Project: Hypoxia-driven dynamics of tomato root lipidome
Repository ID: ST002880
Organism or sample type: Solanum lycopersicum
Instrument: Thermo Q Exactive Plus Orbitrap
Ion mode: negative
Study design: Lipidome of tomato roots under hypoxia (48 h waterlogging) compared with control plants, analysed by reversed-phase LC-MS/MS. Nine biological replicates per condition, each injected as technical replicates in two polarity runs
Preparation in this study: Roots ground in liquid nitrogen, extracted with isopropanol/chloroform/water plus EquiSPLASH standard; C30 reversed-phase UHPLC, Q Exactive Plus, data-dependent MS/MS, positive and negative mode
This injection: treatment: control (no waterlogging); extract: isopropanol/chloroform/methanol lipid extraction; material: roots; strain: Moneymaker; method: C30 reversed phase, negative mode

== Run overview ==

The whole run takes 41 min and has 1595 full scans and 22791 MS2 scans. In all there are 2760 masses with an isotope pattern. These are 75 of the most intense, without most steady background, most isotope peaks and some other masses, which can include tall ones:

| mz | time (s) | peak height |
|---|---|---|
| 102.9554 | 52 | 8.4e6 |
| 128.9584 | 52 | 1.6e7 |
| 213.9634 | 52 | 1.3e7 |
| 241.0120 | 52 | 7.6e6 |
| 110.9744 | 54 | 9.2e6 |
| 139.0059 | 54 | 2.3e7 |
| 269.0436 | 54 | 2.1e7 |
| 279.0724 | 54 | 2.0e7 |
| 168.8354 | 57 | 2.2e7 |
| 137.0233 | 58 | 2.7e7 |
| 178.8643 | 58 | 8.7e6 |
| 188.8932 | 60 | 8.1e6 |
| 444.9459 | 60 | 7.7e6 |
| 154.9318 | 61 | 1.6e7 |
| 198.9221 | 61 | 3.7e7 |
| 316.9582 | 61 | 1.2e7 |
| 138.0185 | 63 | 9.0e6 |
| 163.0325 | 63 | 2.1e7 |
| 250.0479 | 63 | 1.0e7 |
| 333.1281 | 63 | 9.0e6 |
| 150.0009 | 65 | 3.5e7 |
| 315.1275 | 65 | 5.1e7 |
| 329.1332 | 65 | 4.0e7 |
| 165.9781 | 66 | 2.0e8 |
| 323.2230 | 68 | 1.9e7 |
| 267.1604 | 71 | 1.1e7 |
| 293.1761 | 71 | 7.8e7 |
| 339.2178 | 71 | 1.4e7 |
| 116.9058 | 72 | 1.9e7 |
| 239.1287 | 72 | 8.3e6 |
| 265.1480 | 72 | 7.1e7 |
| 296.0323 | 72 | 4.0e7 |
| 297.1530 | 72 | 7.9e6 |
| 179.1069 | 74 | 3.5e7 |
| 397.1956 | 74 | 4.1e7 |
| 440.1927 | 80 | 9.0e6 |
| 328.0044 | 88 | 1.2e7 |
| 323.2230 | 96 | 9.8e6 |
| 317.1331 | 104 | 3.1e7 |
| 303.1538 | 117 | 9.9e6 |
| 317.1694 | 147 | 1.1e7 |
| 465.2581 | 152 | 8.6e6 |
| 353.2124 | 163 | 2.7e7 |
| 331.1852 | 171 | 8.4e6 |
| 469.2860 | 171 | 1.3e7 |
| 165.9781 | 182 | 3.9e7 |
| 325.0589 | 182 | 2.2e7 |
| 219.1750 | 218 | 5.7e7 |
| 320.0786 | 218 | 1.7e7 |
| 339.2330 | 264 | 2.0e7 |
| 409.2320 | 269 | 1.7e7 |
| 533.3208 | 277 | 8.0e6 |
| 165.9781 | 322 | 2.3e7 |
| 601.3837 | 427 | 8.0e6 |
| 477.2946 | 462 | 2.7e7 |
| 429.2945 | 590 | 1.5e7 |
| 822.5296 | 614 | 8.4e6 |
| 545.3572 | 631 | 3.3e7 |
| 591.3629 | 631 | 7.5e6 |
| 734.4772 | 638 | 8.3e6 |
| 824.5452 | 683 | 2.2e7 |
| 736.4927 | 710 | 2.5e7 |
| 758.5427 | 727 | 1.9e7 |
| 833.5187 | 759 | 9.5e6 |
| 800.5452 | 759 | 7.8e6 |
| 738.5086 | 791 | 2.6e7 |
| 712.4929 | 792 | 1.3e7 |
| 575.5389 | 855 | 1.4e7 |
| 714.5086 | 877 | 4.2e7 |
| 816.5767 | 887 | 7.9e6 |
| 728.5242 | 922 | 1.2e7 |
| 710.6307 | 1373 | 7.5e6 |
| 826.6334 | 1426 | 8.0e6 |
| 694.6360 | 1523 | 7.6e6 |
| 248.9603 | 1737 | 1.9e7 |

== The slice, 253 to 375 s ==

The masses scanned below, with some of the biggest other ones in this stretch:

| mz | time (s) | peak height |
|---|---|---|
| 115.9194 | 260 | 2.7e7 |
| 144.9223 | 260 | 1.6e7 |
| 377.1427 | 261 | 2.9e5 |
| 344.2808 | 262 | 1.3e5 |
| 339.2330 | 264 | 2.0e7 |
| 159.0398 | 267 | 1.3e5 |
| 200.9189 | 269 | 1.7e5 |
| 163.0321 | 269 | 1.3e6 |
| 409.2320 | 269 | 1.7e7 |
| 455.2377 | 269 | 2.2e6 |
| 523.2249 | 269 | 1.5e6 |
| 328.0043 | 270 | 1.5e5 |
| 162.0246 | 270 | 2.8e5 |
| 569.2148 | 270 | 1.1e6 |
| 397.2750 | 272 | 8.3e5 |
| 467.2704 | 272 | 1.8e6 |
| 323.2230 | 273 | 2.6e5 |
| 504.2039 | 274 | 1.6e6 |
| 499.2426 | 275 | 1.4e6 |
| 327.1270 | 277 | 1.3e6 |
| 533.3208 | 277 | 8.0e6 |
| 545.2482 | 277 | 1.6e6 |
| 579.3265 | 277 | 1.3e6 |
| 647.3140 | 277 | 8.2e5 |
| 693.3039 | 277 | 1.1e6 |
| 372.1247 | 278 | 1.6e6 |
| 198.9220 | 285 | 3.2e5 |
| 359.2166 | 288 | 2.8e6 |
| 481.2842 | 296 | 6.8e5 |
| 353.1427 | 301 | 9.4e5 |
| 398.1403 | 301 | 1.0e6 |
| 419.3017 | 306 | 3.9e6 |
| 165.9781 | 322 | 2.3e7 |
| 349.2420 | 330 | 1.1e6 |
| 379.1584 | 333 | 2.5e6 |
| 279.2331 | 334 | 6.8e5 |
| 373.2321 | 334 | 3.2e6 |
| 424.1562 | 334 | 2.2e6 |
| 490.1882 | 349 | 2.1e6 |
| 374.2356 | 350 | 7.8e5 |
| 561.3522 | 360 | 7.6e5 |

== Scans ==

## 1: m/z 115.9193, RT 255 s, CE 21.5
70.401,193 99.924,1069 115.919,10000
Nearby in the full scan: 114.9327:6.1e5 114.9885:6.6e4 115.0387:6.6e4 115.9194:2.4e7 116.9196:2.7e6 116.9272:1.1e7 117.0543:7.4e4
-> Reads as inorganic or metal-containing ion. This scan alone may not settle the call. (p = 0.78)

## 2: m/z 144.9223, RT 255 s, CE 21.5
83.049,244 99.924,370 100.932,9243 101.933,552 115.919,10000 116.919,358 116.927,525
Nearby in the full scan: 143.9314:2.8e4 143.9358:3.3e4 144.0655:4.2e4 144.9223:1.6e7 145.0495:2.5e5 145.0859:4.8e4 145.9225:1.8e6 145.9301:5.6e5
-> Reads as inorganic or metal-containing ion. (p = 0.80)

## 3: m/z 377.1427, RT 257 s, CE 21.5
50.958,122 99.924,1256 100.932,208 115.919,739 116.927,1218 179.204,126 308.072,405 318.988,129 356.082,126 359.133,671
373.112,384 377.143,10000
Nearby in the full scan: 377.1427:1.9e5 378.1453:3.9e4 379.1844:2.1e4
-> Likely iron adduct ion: FeC16H32NO3Cl-. (p = 0.59)

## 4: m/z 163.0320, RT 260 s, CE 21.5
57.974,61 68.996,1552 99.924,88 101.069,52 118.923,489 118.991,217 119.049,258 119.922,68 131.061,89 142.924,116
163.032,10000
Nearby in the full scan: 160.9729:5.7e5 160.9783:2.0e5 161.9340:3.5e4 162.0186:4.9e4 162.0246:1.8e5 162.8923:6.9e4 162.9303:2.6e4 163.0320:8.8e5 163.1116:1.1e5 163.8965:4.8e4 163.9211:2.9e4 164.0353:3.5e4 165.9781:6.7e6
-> Reads as inorganic or metal-containing ion. This scan alone may not settle the call. (p = 0.78)

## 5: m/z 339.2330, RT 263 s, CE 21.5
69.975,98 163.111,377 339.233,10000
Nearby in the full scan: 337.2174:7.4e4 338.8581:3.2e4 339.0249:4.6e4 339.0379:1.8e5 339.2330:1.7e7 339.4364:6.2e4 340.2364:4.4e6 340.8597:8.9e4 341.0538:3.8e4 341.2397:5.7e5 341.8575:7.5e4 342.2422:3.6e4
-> Composition C23H31O2-; not identified further. This scan alone may not settle the call.

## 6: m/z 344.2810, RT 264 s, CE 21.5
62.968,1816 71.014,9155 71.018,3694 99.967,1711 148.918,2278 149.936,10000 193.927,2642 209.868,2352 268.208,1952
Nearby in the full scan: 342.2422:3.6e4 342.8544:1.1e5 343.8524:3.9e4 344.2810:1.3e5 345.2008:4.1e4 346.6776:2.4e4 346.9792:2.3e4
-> Tentative composition C19H38NO4-. Much of the strong signal is not assigned to this ion.

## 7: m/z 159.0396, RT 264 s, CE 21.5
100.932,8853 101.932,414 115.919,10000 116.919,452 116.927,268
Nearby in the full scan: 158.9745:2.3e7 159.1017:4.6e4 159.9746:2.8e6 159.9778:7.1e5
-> Reads as inorganic or metal-containing ion. (p = 0.80) The spectrum may be mixed.

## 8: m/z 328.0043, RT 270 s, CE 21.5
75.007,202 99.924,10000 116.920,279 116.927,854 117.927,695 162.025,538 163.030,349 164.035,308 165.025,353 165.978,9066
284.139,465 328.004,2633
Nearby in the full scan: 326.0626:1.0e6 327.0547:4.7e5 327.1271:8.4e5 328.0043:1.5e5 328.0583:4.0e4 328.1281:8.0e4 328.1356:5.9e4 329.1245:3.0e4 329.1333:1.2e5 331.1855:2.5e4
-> Reads as inorganic or metal-containing ion. (p = 0.80) The spectrum may be mixed.

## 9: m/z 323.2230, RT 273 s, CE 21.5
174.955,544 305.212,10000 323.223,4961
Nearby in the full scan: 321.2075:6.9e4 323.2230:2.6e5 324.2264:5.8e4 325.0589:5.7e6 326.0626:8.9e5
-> Likely formula C19H32O4 ([M-H]-, ion C19H31O4-). (p = 0.88).
Peaks: 305.212 = C19H29O3- (loss of H2O); 323.223 = C19H31O4- (precursor)

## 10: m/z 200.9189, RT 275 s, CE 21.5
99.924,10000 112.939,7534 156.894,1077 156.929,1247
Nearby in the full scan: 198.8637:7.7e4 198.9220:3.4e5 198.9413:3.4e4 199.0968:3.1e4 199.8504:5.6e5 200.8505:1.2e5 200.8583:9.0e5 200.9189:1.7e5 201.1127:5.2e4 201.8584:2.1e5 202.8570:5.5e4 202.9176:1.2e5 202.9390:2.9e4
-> Reads as inorganic or metal-containing ion. (p = 0.80) The spectrum may be mixed.

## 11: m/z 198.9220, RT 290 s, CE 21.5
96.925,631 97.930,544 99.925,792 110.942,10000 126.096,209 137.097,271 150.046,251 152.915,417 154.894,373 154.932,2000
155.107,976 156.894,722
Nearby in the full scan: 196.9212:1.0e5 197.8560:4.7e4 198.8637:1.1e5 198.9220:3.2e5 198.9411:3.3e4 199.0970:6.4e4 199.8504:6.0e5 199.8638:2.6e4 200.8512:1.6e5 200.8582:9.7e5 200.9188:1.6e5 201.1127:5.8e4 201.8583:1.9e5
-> Reads as inorganic or metal-containing ion. (p = 0.80)

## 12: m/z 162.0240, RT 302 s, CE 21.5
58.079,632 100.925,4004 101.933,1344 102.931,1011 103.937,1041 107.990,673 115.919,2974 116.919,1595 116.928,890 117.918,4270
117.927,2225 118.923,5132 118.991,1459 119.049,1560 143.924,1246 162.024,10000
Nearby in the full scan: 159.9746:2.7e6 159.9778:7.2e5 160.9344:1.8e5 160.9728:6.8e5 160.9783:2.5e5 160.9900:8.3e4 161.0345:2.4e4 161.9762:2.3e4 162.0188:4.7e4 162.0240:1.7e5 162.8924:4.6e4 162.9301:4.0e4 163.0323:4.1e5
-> Reads as inorganic or metal-containing ion. (p = 0.80)

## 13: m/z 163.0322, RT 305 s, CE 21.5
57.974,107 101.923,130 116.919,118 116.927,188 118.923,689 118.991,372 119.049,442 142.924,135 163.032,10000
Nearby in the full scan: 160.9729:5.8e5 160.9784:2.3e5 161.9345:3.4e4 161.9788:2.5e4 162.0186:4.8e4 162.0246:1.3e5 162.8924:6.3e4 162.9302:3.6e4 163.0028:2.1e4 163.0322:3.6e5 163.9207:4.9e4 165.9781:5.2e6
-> Reads as inorganic or metal-containing ion. (p = 0.80)

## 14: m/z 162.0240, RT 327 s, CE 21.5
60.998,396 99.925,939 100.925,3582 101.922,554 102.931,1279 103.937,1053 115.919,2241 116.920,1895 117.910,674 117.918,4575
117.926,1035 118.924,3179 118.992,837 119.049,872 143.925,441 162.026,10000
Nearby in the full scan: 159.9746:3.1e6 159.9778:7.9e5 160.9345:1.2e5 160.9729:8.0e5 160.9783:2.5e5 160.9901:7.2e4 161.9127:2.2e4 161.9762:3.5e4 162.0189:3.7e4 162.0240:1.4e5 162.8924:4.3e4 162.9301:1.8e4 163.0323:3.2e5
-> Reads as inorganic or metal-containing ion. (p = 0.80)

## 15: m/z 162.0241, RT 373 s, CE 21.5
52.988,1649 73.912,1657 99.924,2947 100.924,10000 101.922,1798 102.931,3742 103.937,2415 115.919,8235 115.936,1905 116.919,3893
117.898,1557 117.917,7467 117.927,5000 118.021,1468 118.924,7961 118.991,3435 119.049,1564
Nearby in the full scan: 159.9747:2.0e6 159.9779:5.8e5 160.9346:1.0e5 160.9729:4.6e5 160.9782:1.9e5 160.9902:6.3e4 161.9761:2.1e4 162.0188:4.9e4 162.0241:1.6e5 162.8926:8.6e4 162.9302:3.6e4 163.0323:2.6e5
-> Reads as inorganic or metal-containing ion. (p = 0.80)

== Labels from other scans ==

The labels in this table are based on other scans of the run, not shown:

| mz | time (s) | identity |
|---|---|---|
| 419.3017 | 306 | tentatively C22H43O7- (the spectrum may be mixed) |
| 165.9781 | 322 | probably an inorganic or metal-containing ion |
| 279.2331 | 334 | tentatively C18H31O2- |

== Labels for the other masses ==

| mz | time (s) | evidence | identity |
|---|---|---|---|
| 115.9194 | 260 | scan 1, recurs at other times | probably an inorganic or metal-containing ion (perhaps background, or a peak's tail) |
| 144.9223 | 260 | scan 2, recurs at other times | probably an inorganic or metal-containing ion (perhaps background, or a peak's tail) |
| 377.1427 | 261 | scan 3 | probably an iron adduct ion |
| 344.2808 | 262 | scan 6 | tentatively C19H38NO4- (the spectrum may be mixed) |
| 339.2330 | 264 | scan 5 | probably C23H31O2- |
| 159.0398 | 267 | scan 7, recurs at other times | probably an inorganic or metal-containing ion (perhaps background, or a peak's tail) |
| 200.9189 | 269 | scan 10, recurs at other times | probably an inorganic or metal-containing ion (perhaps background, or a peak's tail) |
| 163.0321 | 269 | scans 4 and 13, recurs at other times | probably an inorganic or metal-containing ion (perhaps background, or a peak's tail) |
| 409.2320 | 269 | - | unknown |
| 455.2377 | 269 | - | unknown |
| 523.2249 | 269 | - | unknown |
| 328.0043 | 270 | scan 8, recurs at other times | probably an inorganic or metal-containing ion (perhaps background, or a peak's tail) |
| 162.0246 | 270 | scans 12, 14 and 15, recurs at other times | probably an inorganic or metal-containing ion (perhaps background, or a peak's tail) |
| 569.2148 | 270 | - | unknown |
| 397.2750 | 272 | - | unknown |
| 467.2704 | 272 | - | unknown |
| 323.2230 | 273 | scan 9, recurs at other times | probably C19H32O4 [M-H]- (perhaps background, or a peak's tail) |
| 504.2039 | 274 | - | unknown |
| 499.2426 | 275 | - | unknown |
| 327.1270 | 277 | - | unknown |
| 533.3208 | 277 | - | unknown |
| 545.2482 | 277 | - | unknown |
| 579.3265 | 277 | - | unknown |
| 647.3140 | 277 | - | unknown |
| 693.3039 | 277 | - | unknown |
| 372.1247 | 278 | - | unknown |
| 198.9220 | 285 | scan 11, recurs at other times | probably an inorganic or metal-containing ion (perhaps background, or a peak's tail) |
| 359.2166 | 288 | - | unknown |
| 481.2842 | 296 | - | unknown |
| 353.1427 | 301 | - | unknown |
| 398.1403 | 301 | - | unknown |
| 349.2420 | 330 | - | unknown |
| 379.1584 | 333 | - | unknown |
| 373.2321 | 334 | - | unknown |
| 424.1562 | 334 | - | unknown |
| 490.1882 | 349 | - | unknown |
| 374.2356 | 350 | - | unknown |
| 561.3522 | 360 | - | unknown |